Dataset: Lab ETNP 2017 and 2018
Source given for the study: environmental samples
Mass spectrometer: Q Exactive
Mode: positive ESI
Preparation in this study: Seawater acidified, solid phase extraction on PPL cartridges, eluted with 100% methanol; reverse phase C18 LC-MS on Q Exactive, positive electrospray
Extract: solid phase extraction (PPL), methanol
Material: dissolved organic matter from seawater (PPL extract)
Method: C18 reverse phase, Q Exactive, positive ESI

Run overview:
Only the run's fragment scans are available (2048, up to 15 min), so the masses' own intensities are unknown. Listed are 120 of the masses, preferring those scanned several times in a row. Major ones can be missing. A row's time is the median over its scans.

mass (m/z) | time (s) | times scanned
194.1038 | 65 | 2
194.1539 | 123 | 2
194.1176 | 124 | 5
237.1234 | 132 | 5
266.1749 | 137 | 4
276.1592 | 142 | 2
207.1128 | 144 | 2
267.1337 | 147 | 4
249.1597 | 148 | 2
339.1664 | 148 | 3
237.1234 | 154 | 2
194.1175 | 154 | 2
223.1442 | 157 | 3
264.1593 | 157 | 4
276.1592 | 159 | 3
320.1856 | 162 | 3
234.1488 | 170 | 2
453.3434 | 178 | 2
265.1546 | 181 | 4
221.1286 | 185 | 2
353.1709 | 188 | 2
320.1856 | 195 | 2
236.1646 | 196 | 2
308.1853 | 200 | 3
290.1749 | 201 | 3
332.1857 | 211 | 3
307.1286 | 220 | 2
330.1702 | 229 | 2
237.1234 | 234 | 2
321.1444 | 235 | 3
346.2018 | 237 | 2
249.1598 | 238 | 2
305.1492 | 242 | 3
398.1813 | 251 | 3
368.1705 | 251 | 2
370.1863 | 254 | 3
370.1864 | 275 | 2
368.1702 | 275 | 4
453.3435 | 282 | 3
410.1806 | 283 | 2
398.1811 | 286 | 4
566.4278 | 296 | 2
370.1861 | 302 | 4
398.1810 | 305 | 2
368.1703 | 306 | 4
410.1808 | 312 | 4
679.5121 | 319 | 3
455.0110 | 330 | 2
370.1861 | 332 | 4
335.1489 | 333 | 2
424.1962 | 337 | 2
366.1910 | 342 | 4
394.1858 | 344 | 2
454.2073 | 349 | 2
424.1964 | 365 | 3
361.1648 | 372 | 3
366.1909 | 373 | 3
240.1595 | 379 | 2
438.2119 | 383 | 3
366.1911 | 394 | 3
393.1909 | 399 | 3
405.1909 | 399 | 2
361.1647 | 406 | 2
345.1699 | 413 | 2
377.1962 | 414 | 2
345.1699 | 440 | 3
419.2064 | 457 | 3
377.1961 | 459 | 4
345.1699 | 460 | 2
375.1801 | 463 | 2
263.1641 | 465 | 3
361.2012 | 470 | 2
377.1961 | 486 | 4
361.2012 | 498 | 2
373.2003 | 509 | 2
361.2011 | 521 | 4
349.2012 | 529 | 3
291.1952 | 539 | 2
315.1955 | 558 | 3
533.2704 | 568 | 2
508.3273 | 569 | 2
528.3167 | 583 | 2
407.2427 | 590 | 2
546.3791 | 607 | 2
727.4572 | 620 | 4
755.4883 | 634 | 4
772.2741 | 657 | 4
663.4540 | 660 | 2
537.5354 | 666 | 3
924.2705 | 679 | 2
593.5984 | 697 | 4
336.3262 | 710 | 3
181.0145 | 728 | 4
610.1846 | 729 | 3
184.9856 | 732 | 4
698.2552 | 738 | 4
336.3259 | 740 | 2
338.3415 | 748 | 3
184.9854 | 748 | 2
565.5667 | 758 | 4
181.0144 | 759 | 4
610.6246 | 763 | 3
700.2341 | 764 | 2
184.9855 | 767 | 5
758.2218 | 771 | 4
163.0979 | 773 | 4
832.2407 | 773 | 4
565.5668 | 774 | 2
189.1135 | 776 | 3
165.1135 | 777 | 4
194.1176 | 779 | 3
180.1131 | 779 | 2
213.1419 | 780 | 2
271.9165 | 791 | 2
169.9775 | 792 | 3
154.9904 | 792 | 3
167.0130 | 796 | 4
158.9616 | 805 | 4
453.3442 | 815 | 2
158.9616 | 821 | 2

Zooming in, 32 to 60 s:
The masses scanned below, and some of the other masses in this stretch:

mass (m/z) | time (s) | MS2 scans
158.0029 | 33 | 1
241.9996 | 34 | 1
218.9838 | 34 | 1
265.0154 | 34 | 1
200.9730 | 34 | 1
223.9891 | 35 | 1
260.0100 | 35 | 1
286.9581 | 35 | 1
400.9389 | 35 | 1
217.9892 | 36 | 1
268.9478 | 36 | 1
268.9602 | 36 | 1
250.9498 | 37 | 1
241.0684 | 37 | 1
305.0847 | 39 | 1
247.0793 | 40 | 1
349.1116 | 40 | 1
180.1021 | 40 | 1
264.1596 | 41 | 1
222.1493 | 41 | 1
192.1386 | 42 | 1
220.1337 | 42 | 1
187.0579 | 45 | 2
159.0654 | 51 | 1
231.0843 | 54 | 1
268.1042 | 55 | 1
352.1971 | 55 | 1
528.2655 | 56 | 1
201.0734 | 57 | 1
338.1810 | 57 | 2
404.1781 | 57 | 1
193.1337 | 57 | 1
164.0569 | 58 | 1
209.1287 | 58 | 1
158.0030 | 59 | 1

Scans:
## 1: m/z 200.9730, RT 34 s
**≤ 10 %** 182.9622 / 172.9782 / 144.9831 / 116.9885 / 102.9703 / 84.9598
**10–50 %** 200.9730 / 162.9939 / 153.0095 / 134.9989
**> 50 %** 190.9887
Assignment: Reads as calcium adduct ion (CaC8H3NO3+).

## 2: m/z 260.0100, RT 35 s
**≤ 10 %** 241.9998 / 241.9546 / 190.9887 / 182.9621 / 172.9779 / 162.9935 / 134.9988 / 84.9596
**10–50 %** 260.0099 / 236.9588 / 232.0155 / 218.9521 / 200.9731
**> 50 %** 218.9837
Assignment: Neutral losses: CO to 232.0155. No formula scored well. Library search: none.

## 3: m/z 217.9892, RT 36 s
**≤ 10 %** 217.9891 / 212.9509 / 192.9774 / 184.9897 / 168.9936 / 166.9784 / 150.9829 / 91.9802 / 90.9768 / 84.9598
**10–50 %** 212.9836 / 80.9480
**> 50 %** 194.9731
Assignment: Likely inorganic or metal-containing ion.

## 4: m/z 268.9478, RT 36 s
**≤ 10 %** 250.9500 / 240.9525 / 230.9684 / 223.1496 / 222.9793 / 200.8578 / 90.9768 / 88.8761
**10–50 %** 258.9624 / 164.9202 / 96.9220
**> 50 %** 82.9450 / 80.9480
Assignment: Likely inorganic or metal-containing ion.

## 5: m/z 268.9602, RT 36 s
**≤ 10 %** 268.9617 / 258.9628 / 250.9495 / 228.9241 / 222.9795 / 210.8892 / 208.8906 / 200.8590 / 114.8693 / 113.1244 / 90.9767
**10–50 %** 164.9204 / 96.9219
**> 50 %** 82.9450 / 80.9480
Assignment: Likely inorganic or metal-containing ion.

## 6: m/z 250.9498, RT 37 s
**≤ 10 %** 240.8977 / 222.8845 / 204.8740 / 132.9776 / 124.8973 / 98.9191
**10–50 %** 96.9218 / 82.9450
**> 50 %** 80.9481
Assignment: Likely inorganic or metal-containing ion.

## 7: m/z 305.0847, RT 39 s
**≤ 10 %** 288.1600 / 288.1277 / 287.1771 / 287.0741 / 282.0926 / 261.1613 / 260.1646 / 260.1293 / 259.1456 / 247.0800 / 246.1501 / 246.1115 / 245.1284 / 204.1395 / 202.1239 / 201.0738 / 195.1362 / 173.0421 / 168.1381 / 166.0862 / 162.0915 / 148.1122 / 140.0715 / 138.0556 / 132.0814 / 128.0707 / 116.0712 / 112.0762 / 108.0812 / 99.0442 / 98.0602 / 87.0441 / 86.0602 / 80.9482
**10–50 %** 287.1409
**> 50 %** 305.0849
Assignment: Neutral losses: H2O to 287.0741, C5H8O4 to 173.0421. Small ions: 128.0707 C6H10NO2+, 112.0762 C6H10NO+, 99.0442 C5H7O2+, 98.0602 C5H8NO+, 87.0441 C4H7O2+, 86.0602 C4H8NO+. No formula scored well. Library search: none.

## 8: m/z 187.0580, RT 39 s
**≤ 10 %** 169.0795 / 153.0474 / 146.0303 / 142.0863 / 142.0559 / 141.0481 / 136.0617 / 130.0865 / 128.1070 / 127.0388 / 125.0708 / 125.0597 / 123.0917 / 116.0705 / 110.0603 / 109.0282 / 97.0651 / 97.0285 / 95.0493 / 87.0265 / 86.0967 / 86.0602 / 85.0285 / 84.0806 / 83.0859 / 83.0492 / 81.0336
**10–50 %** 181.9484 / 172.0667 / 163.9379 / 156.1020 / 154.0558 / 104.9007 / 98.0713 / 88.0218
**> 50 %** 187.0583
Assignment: Small ions: 136.0617 C5H6N5+, 127.0388 C6H7O3+, 110.0603 C6H8NO+, 109.0282 C6H5O2+. No formula scored well. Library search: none.

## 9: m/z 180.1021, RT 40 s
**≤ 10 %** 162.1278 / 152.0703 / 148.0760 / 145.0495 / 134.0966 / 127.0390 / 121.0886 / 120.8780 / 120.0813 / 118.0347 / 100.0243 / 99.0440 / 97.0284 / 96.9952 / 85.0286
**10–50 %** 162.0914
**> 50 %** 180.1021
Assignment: Neutral losses: H2O to 162.0914, CH2O2 to 134.0966. Small ions: 152.0703 C8H10NO2+, 134.0966 C9H12N+, 120.0813 C8H10N+, 99.0440 C5H7O2+, 97.0284 C5H5O2+, 85.0286 C4H5O2+. No formula scored well. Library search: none.

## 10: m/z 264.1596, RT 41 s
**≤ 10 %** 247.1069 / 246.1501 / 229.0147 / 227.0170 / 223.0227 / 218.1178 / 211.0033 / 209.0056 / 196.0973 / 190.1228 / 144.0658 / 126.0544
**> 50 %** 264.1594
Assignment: C15H22NO3+; most likely C15H21NO3 as [M+H]+. No structure assigned.

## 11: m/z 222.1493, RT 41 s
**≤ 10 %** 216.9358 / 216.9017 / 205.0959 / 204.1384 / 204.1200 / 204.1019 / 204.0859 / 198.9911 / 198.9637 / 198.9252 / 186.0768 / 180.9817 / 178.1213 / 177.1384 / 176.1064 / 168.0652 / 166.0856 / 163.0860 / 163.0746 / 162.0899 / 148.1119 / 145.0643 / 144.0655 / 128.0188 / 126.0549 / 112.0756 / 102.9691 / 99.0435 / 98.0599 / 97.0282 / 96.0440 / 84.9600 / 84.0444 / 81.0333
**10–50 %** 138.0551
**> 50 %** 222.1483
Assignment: Tentative composition C13H20NO2+.
Peak formulas, by exact mass: 81.0333 = C5H5O+; 84.0444 = C4H6NO+; 96.0440 = C5H6NO+; 97.0282 = C5H5O2+; 98.0599 = C5H8NO+; 99.0435 = C5H7O2+; 112.0756 = C6H10NO+; 126.0549 = C6H8NO2+ loss of C7H12; 138.0551 = C7H8NO2+ loss of C6H12; 145.0643 = C10H9O+; 148.1119 = C10H14N+ loss of C3H6O2; 163.0746 = C10H11O2+ loss of C3H9N; 166.0856 = C9H12NO2+ loss of C4H8; 176.1064 = C11H14NO+ loss of C2H6O; 204.1384 = C13H18NO+ loss of H2O; 222.1483 = C13H20NO2+ (precursor)

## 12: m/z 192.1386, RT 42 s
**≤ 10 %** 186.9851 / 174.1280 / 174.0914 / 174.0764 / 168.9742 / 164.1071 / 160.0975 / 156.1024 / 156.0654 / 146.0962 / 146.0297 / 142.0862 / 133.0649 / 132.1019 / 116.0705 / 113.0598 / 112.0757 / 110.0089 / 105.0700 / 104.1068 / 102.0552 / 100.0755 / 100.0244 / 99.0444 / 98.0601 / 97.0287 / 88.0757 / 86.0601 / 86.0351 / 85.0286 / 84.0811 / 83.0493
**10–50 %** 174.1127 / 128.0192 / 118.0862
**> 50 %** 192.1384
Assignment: C12H18NO+; most likely C12H17NO as [M+H]+. No structure assigned.

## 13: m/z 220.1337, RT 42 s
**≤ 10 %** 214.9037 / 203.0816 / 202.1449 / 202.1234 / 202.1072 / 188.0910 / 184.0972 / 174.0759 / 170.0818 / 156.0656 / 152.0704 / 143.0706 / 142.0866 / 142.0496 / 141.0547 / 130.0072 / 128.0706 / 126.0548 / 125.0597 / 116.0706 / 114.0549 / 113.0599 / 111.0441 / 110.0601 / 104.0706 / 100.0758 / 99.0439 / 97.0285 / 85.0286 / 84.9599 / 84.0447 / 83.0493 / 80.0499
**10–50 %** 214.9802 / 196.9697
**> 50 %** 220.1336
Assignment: Tentative composition C13H18NO2+. This spectrum alone may not be enough to confirm it.

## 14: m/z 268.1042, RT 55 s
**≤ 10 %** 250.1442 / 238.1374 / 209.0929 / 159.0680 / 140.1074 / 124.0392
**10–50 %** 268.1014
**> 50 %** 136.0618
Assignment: [M+H]+ of C10H13N5O4, probably Adenosine, Nc1ncnc2c1ncn2C1OC(CO)C(O)C1O.
Ranked candidates for C10H13N5O4 [M+H]+: 0.81 Adenosine, Nc1ncnc2c1ncn2C1OC(CO)C(O)C1O; 0.19 not listed
Peak formulas, by exact mass: 136.0618 = C5H6N5+ protonated adenine; 268.1014 = C10H14N5O4+ (precursor)

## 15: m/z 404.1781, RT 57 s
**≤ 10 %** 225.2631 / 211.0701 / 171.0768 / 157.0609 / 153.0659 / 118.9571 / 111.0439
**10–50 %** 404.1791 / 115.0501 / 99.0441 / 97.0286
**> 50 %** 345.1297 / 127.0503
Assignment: Small ions: 153.0659 C7H9N2O2+, 127.0503 C5H7N2O2+, 115.0501 C4H7N2O2+, 99.0441 C5H7O2+, 97.0286 C5H5O2+. No formula scored well. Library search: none.

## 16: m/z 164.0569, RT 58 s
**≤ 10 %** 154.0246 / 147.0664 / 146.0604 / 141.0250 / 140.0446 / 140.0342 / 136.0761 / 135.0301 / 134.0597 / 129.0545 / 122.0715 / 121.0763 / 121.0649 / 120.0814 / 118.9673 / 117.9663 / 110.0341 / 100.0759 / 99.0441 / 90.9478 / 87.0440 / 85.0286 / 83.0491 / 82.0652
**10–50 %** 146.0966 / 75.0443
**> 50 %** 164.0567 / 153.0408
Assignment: Small ions: 135.0301 C5H3N4O+, 87.0440 C4H7O2+, 85.0286 C4H5O2+, 75.0443 C3H7O2+. No formula scored well. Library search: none.

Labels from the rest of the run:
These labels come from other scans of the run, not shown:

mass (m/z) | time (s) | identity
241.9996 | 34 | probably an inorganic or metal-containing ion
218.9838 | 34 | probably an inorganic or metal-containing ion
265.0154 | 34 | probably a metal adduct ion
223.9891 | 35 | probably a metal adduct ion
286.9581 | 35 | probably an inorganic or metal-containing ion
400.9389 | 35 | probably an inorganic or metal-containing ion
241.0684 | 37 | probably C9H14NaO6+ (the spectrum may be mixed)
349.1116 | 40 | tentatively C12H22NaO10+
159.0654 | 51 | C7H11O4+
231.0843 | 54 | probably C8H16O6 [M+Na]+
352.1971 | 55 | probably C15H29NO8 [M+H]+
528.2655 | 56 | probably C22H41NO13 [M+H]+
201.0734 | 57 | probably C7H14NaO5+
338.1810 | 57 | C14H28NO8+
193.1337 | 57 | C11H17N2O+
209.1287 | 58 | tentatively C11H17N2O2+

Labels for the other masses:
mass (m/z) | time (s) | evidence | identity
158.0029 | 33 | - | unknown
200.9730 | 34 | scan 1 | probably a calcium adduct ion
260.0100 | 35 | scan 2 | unknown
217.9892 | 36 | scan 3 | probably an inorganic or metal-containing ion
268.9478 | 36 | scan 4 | probably an inorganic or metal-containing ion
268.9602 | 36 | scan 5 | probably an inorganic or metal-containing ion
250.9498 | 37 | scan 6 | probably an inorganic or metal-containing ion
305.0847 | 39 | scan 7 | unknown
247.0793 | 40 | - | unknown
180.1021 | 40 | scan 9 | unknown
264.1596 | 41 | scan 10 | probably C15H21NO3 [M+H]+
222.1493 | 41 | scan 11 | tentatively C13H20NO2+
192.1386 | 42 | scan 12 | probably C12H17NO [M+H]+
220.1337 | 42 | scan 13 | tentatively C13H18NO2+
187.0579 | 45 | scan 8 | unknown
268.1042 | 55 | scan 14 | likely Adenosine, C10H13N5O4 [M+H]+
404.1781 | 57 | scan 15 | unknown
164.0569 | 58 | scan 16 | unknown
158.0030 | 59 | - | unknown